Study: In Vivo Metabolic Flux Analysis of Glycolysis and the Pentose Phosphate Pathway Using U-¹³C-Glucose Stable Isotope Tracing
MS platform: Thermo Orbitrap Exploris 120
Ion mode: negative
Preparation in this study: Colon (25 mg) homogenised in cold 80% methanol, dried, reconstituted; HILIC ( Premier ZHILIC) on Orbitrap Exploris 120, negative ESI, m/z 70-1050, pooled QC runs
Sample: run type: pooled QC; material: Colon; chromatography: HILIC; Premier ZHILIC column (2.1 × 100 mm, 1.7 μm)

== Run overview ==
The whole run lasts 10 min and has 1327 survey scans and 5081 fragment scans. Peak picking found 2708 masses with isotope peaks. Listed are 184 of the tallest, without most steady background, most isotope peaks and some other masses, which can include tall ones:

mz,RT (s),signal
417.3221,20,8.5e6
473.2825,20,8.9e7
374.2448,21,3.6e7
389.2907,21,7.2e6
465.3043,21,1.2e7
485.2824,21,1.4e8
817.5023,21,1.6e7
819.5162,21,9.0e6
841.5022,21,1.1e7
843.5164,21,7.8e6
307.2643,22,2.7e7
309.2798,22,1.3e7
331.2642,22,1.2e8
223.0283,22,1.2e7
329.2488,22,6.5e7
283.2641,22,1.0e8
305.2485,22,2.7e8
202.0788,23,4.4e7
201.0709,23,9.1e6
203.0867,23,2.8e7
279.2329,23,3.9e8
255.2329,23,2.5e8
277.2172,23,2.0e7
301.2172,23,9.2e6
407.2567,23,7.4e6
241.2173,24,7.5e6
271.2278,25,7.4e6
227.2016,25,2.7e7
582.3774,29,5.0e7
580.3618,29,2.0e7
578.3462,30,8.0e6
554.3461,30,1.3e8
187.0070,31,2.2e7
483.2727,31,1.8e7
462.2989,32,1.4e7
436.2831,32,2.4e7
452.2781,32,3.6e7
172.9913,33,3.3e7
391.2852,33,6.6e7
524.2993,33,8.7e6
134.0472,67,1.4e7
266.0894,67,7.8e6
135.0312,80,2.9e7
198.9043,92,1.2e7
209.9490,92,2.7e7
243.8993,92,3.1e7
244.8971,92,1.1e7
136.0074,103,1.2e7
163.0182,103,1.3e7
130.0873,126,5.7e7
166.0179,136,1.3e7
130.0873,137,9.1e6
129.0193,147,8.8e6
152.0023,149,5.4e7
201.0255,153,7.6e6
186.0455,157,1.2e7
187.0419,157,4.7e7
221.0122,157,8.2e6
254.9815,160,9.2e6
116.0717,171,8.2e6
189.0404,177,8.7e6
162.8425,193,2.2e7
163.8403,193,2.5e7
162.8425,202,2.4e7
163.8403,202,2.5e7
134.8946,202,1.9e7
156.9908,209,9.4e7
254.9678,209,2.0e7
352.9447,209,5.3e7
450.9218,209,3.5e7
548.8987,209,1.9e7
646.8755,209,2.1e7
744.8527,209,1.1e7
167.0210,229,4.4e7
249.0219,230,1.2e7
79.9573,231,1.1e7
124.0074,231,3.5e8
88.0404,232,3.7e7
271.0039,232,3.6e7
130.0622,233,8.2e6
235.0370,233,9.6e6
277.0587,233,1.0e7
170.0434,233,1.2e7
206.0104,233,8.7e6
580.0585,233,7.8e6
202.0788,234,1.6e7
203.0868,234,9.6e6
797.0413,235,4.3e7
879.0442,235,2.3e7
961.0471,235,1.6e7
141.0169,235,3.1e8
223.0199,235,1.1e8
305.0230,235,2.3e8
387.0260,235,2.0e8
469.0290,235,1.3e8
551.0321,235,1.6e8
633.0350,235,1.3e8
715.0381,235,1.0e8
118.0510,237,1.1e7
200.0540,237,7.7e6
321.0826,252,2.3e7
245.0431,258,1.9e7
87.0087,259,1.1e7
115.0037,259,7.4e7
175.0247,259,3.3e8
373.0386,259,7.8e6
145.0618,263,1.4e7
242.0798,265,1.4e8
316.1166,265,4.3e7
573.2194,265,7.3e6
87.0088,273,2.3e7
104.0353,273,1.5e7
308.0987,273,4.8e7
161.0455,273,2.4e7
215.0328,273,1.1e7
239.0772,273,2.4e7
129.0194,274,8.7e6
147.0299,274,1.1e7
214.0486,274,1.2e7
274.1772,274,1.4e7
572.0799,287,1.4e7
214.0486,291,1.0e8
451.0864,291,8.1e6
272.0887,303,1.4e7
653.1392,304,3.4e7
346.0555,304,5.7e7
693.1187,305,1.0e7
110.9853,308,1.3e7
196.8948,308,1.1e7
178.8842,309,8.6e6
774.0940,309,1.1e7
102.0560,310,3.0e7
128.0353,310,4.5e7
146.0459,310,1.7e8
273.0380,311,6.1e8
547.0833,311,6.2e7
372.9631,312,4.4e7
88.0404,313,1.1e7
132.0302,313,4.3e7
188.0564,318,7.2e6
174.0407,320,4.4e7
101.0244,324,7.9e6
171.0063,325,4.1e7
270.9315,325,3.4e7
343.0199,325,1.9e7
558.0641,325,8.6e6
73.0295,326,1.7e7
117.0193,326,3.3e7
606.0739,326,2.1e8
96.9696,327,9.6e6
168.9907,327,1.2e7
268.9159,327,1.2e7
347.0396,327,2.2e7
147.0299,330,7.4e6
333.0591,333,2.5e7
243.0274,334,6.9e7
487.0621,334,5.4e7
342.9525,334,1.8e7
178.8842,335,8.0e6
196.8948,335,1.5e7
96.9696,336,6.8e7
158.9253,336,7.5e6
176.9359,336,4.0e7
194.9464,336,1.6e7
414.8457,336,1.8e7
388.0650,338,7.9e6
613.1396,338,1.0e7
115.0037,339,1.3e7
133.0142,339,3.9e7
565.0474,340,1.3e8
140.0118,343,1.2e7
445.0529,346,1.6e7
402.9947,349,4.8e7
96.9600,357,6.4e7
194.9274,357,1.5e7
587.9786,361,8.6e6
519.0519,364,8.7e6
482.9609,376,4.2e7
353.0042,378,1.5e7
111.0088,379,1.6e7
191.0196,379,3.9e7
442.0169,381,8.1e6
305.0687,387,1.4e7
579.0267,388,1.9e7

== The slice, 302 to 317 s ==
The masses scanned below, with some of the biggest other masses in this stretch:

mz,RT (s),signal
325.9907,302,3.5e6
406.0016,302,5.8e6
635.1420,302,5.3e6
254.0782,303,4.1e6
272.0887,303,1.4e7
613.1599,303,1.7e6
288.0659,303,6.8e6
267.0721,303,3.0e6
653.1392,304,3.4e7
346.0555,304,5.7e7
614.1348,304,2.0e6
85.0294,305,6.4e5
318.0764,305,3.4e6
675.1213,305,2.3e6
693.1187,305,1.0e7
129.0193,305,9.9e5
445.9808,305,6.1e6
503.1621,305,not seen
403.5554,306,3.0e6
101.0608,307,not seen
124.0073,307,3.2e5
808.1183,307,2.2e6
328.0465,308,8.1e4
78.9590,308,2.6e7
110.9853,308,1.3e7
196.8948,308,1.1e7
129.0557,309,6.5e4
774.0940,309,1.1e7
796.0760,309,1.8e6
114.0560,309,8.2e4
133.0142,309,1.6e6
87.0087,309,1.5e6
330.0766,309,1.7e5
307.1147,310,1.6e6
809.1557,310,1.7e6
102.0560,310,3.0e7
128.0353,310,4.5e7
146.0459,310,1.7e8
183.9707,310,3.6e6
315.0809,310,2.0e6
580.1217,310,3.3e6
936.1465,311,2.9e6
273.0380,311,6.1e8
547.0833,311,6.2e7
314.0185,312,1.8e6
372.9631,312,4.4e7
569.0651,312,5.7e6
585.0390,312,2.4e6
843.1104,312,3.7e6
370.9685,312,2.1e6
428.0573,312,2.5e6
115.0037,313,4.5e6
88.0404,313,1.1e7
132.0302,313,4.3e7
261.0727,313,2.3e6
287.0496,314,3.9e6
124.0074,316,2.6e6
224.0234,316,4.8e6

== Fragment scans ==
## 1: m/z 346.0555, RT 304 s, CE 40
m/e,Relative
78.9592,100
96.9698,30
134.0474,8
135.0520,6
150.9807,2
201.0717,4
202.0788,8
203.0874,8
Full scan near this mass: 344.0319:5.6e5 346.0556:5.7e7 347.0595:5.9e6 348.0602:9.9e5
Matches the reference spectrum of adenosine 5'-monophosphate. Formula C10H14N5O7P, ion [M-H]-, structure Nc1ncnc2c1ncn2C1OC(COP(=O)(O)O)C(O)C1O. The spectrum does not separate it from 3'-AMP (Nc1ncnc2c1ncn2C1OC(CO)C(OP(=O)(O)O)C1O). (Nucleosides, nucleotides, and analogues > Purine nucleotides).
Peak assignments: 78.9592: O3P- | 96.9698: H2O4P- | 134.0474: C5H4N5-

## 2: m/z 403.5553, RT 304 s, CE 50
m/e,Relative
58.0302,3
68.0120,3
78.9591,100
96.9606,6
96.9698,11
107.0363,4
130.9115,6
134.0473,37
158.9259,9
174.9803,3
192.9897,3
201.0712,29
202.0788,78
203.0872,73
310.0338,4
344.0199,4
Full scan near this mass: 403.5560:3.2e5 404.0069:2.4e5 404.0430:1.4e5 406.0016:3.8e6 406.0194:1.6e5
Reads as multiply charged ion. Another ion of the same compound would help confirm this. Confidence 0.90. The spectrum may be mixed.

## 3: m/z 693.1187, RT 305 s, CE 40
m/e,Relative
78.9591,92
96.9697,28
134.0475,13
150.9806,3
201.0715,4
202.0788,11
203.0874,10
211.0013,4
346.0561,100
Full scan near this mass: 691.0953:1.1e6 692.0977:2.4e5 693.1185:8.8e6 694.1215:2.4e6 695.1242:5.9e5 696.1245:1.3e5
Appears at about the same time as scan 1, and the two masses fit one molecule, C10H14N5O7P, as [M-H]- there and [2M-H]- here. That would make the ion C20H27N10O14P2-.
Peak assignments: 78.9591: O3P- | 96.9697: H2O4P- | 134.0475: C5H4N5-

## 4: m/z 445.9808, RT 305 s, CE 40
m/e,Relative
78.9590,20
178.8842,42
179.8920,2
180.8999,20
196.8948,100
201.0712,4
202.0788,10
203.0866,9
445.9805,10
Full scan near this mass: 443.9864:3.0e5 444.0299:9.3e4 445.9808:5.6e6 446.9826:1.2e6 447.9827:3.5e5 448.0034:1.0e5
Reads as inorganic or metal-containing ion. Confidence 0.80.

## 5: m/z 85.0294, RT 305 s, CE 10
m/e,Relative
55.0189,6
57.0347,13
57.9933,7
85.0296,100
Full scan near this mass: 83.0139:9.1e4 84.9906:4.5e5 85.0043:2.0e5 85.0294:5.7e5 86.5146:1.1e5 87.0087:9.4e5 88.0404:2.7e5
The ion is C4H5O2-. May be an in-source fragment. Confidence 1.00.
Peak assignments: 55.0189: C3H3O- loss of CH2O | 57.0347: C3H5O- loss of CO | 85.0296: C4H5O2- (precursor)

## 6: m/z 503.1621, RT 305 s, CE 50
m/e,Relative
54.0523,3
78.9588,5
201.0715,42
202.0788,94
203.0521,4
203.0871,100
Candidate ion formulas, none certain: C29H28O6P-, score 0.43. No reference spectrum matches.

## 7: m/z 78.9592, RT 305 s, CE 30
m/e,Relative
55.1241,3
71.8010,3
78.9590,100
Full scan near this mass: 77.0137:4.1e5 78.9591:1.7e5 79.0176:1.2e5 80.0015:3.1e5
The ion is O3P-. May be an in-source fragment.

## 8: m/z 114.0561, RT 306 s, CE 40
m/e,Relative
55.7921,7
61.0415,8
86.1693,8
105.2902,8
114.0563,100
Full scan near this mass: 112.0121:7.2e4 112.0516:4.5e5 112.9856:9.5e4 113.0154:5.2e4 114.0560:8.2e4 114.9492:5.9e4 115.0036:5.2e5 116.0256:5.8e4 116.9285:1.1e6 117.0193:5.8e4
The ion is C5H8NO2-. A better scan would help confirm this.

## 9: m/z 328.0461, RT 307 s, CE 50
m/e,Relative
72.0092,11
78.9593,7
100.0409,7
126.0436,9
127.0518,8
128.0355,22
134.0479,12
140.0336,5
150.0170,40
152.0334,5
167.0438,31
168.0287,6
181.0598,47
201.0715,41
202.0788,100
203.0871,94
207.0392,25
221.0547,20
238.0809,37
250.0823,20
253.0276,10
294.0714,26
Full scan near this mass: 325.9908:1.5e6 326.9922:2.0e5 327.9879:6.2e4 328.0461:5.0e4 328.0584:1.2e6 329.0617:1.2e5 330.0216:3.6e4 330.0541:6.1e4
Ion formula probably C10H11N5O6P-. Another ion of the same compound would help confirm this. Some main peaks are unassigned, so the spectrum may be mixed. The spectrum may be mixed.

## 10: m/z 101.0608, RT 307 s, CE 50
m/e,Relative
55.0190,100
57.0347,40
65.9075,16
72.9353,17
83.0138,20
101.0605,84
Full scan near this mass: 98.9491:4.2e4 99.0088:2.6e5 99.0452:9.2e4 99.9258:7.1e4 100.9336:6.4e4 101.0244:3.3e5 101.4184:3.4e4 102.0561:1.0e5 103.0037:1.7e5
Likely formula C5H10O2 ([M-H]-, ion C5H9O2-). Confidence 0.96.
Peak assignments: 55.0190: C3H3O- loss of C2H6O | 57.0347: C3H5O- loss of C2H4O | 101.0605: C5H9O2- (precursor)
Structure candidates for C5H10O2 [M-H]-, most likely first: 2-methylbutanoate, CCC(C)C(=O)O, p=27% | Ethyl propionate, CCOC(=O)CC, p=10% | isovalerate, CC(C)CC(=O)O, p=9% | Pivalic acid, CC(C)(C)C(=O)O, p=8% | something else, p=46%

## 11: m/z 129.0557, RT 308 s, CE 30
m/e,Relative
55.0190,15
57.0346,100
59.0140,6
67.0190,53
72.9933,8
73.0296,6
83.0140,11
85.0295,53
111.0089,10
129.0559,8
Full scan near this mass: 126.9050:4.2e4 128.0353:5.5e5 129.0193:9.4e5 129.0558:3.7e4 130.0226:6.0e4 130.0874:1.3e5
The ion is C6H9O3-. Confidence 1.00.
Peak assignments: 55.0190: C3H3O- loss of C3H6O2 | 57.0346: C3H5O- loss of C3H4O2 | 59.0140: C2H3O2- loss of C4H6O | 67.0190: C4H3O- loss of C2H6O2 | 72.9933: C2HO3- loss of C4H8 | 73.0296: C3H5O2- loss of C3H4O | 83.0140: C4H3O2- loss of C2H6O | 85.0295: C4H5O2- loss of C2H4O | 129.0559: C6H9O3- (precursor)

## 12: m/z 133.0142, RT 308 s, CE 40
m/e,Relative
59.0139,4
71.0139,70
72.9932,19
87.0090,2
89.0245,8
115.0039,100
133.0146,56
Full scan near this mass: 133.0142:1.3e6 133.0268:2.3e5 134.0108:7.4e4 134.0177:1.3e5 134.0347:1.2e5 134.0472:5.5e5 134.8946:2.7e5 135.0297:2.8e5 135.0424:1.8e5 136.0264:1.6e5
The ion is C4H5O5-. Confidence 1.00. Class: Hydroxy acids and derivatives.
Peak assignments: 71.0139: C3H3O2- loss of CH2O3 | 72.9932: C2HO3- loss of C2H4O2 | 89.0245: C3H5O3- loss of CO2 | 115.0039: C4H3O4- loss of H2O | 133.0146: C4H5O5- (precursor)

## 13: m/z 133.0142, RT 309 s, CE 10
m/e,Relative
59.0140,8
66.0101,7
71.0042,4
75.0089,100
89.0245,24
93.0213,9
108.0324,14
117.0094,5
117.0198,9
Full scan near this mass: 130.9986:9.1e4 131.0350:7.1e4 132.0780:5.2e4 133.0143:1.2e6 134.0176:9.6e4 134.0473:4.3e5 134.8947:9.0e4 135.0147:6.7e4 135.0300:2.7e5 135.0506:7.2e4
The ion is C4H5O5-. Confidence 1.00.
Peak assignments: 59.0140: C2H3O2- loss of C2H2O3 | 75.0089: C2H3O3- loss of C2H2O2 | 89.0245: C3H5O3- loss of CO2

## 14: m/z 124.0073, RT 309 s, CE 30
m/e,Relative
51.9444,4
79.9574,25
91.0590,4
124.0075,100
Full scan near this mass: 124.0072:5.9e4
Likely formula C2H7NO3S ([M-H]-, ion C2H6NO3S-). Confidence 0.98.
Structure candidates for C2H7NO3S [M-H]-, most likely first: Taurine, NCCS(=O)(=O)O, p=48% | dimethylsulfamic acid, CN(C)S(=O)(=O)O, p=4% | something else, p=48%

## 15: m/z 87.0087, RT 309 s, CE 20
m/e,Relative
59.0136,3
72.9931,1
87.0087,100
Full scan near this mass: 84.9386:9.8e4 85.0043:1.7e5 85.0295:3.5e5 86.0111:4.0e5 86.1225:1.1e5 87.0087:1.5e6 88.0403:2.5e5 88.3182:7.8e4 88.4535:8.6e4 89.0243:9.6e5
Likely formula C3H4O3 ([M-H]-, ion C3H3O3-). Confidence 0.98.
Peak assignments: 59.0136: C2H3O2- loss of CO | 72.9931: C2HO3- loss of CH2 | 87.0087: C3H3O3- (precursor)
Structure candidates for C3H4O3 [M-H]-, most likely first: Glycidic acid, O=C(O)C1CO1, p=13% | Pyruvic acid, CC(=O)C(=O)O, p=8% | something else, p=79%

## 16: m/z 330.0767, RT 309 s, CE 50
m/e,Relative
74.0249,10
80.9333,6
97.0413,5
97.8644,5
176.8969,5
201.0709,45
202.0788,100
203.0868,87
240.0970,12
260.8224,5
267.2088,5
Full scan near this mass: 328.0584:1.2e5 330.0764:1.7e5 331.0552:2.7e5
Fragments with one fitting formula: 74.0249 C2H4NO2-. Candidate ion formulas, none certain: C20H12NO4-, score 0.77. The first would be C20H13NO4 as [M-H]-. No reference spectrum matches.

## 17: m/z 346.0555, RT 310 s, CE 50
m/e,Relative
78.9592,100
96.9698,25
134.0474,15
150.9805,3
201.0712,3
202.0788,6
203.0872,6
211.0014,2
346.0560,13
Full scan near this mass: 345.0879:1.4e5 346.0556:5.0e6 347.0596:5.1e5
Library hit: adenosine 5'-monophosphate; C10H14N5O7P; [M-H]-; Nc1ncnc2c1ncn2C1OC(COP(=O)(O)O)C(O)C1O. The spectrum does not separate it from 3'-AMP (Nc1ncnc2c1ncn2C1OC(CO)C(OP(=O)(O)O)C1O).
Peak assignments: 78.9592: O3P- | 96.9698: H2O4P- | 134.0474: C5H4N5- | 150.9805: C3H4O5P- loss of C7H9N5O2 | 211.0014: C5H8O7P- loss of C5H5N5 | 346.0560: C10H13N5O7P- (precursor)

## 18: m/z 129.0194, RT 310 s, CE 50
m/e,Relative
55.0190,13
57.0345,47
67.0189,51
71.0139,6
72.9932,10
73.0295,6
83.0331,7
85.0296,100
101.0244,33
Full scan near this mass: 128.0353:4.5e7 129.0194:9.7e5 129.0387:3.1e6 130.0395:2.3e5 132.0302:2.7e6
The ion is C5H5O4-. Confidence 1.00.
Peak assignments: 55.0190: C3H3O- loss of C2H2O3 | 57.0345: C3H5O- loss of C2O3 | 67.0189: C4H3O- loss of CH2O3 | 71.0139: C3H3O2- loss of C2H2O2 | 72.9932: C2HO3- loss of C3H4O | 73.0295: C3H5O2- loss of C2O2 | 85.0296: C4H5O2- loss of CO2 | 101.0244: C4H5O3- loss of CO

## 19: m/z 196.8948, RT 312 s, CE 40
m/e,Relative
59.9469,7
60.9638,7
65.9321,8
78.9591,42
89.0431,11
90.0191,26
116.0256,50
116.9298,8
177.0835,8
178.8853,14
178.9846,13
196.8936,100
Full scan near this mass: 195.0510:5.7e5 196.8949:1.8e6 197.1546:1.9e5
Reads as inorganic or metal-containing ion. Confidence 0.80.

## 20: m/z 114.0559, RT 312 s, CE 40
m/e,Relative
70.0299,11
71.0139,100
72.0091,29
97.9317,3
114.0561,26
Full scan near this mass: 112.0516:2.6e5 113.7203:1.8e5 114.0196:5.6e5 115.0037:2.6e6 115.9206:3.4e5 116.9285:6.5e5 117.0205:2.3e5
The ion is C5H8NO2-. Confidence 1.00. Class: Carboxylic acids and derivatives.
Peak assignments: 70.0299: C3H4NO- loss of C2H4O | 71.0139: C3H3O2- loss of C2H5N | 72.0091: C2H2NO2- loss of C3H6 | 114.0561: C5H8NO2- (precursor)

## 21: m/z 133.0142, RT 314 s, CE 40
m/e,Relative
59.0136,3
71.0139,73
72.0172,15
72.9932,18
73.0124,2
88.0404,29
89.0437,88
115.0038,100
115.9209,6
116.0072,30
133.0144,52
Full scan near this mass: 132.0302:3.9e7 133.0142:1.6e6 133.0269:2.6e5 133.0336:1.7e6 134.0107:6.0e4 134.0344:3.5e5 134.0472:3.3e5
The ion is C4H5O5-. A better scan would help confirm this. Confidence 0.98. The spectrum may be mixed.
Peak assignments: 71.0139: C3H3O2- loss of CH2O3 | 72.9932: C2HO3- loss of C2H4O2 | 115.0038: C4H3O4- loss of H2O | 133.0144: C4H5O5- (precursor)

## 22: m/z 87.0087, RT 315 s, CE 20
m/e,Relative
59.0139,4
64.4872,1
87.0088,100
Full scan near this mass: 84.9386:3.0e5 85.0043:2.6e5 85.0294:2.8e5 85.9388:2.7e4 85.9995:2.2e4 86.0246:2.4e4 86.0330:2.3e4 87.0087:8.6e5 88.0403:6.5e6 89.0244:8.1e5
Likely formula C3H4O3 ([M-H]-, ion C3H3O3-). A better scan would help confirm this. Confidence 0.92.
Peak assignments: 59.0139: C2H3O2- loss of CO | 87.0088: C3H3O3- (precursor)
Structure candidates for C3H4O3 [M-H]-, most likely first: Glycidic acid, O=C(O)C1CO1, p=23% | Pyruvic acid, CC(=O)C(=O)O, p=8% | something else, p=69%

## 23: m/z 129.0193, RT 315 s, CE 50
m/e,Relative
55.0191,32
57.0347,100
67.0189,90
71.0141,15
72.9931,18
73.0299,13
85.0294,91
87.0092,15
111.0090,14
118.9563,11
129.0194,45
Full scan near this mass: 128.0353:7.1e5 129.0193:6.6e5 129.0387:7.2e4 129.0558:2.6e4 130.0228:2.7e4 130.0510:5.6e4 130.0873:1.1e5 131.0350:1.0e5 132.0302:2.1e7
The ion is C5H5O4-. Confidence 1.00.
Peak assignments: 55.0191: C3H3O- loss of C2H2O3 | 57.0347: C3H5O- loss of C2O3 | 67.0189: C4H3O- loss of CH2O3 | 71.0141: C3H3O2- loss of C2H2O2 | 72.9931: C2HO3- loss of C3H4O | 73.0299: C3H5O2- loss of C2O2 | 85.0294: C4H5O2- loss of CO2 | 87.0092: C3H3O3- loss of C2H2O | 111.0090: C5H3O3- loss of H2O | 129.0194: C5H5O4- (precursor)

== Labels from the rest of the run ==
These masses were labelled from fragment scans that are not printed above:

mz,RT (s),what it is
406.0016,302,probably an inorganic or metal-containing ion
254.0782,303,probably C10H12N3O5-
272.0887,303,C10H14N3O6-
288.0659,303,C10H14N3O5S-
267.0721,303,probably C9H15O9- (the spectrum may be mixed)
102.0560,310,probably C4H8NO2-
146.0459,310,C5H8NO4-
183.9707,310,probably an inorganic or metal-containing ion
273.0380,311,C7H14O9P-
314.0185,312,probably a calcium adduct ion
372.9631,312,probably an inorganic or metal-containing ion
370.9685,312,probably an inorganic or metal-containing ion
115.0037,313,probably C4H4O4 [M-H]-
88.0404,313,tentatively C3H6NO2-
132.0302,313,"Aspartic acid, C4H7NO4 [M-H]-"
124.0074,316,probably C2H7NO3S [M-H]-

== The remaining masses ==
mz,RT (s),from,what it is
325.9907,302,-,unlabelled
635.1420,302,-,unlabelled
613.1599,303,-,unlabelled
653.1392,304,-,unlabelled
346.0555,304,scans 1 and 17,"putatively adenosine 5'-monophosphate or an isomer, C10H14N5O7P [M-H]-"
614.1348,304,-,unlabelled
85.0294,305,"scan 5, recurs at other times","C4H5O2- (perhaps background, or a peak's tail)"
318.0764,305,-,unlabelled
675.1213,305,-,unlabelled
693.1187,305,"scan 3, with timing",probably [2M-H]- of the molecule that gives 346.0555 (putatively adenosine 5'-monophosphate or an isomer)
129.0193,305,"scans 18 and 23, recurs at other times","C5H5O4- (perhaps background, or a peak's tail)"
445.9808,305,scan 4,probably an inorganic or metal-containing ion
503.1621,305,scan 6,unlabelled
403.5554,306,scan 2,probably a multiply charged ion
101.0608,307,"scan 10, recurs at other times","probably C5H10O2 [M-H]- (not in the survey scan, so doubtful) (perhaps background, or a peak's tail)"
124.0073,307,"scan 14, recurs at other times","probably C2H7NO3S [M-H]- (perhaps background, or a peak's tail)"
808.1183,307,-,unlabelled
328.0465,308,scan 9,tentatively C10H11N5O6P- (the spectrum may be mixed)
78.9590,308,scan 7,probably O3P-
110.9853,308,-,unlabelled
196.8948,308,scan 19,probably an inorganic or metal-containing ion
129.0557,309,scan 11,C6H9O3-
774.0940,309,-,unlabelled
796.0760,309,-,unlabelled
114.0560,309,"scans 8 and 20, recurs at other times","probably C5H8NO2- (perhaps background, or a peak's tail)"
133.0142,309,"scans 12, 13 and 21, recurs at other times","C4H5O5- (perhaps background, or a peak's tail)"
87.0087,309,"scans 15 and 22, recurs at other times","probably C3H4O3 [M-H]- (perhaps background, or a peak's tail)"
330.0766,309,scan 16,unlabelled
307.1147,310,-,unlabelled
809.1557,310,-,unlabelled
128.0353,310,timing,probably [M-H-H2O]- of the molecule that gives 146.0459 (C5H9NO4)
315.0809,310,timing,probably [2M+Na-2H]- of the molecule that gives 146.0459 (C5H9NO4)
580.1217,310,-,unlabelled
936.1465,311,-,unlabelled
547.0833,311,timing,probably [2M-H]- of the molecule that gives 273.0380 (C7H15O9P)
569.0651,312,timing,probably [2M+Na-2H]- of the molecule that gives 273.0380 (C7H15O9P)
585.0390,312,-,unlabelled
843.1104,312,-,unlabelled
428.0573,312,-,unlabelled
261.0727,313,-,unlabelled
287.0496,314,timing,probably [2M+Na-2H]- of the molecule that gives 132.0302 (Aspartic acid)
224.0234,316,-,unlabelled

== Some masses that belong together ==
- At 304 s, 2 masses probably come from one molecule, putatively adenosine 5'-monophosphate or an isomer (C10H14N5O7P): 346.0555 [M-H]- and 693.1187 [2M-H]-.
- At 310 s, 3 masses probably come from one molecule, C5H9NO4: 146.0459 [M-H]-, 128.0353 [M-H-H2O]- and 315.0809 [2M+Na-2H]-.
- At 311 s, 3 masses probably come from one molecule, C7H15O9P: 273.0380 [M-H]-, 547.0833 [2M-H]- and 569.0651 [2M+Na-2H]-.
- At 313 s, 2 masses probably come from one molecule, Aspartic acid (C4H7NO4): 132.0302 [M-H]- and 287.0496 [2M+Na-2H]-.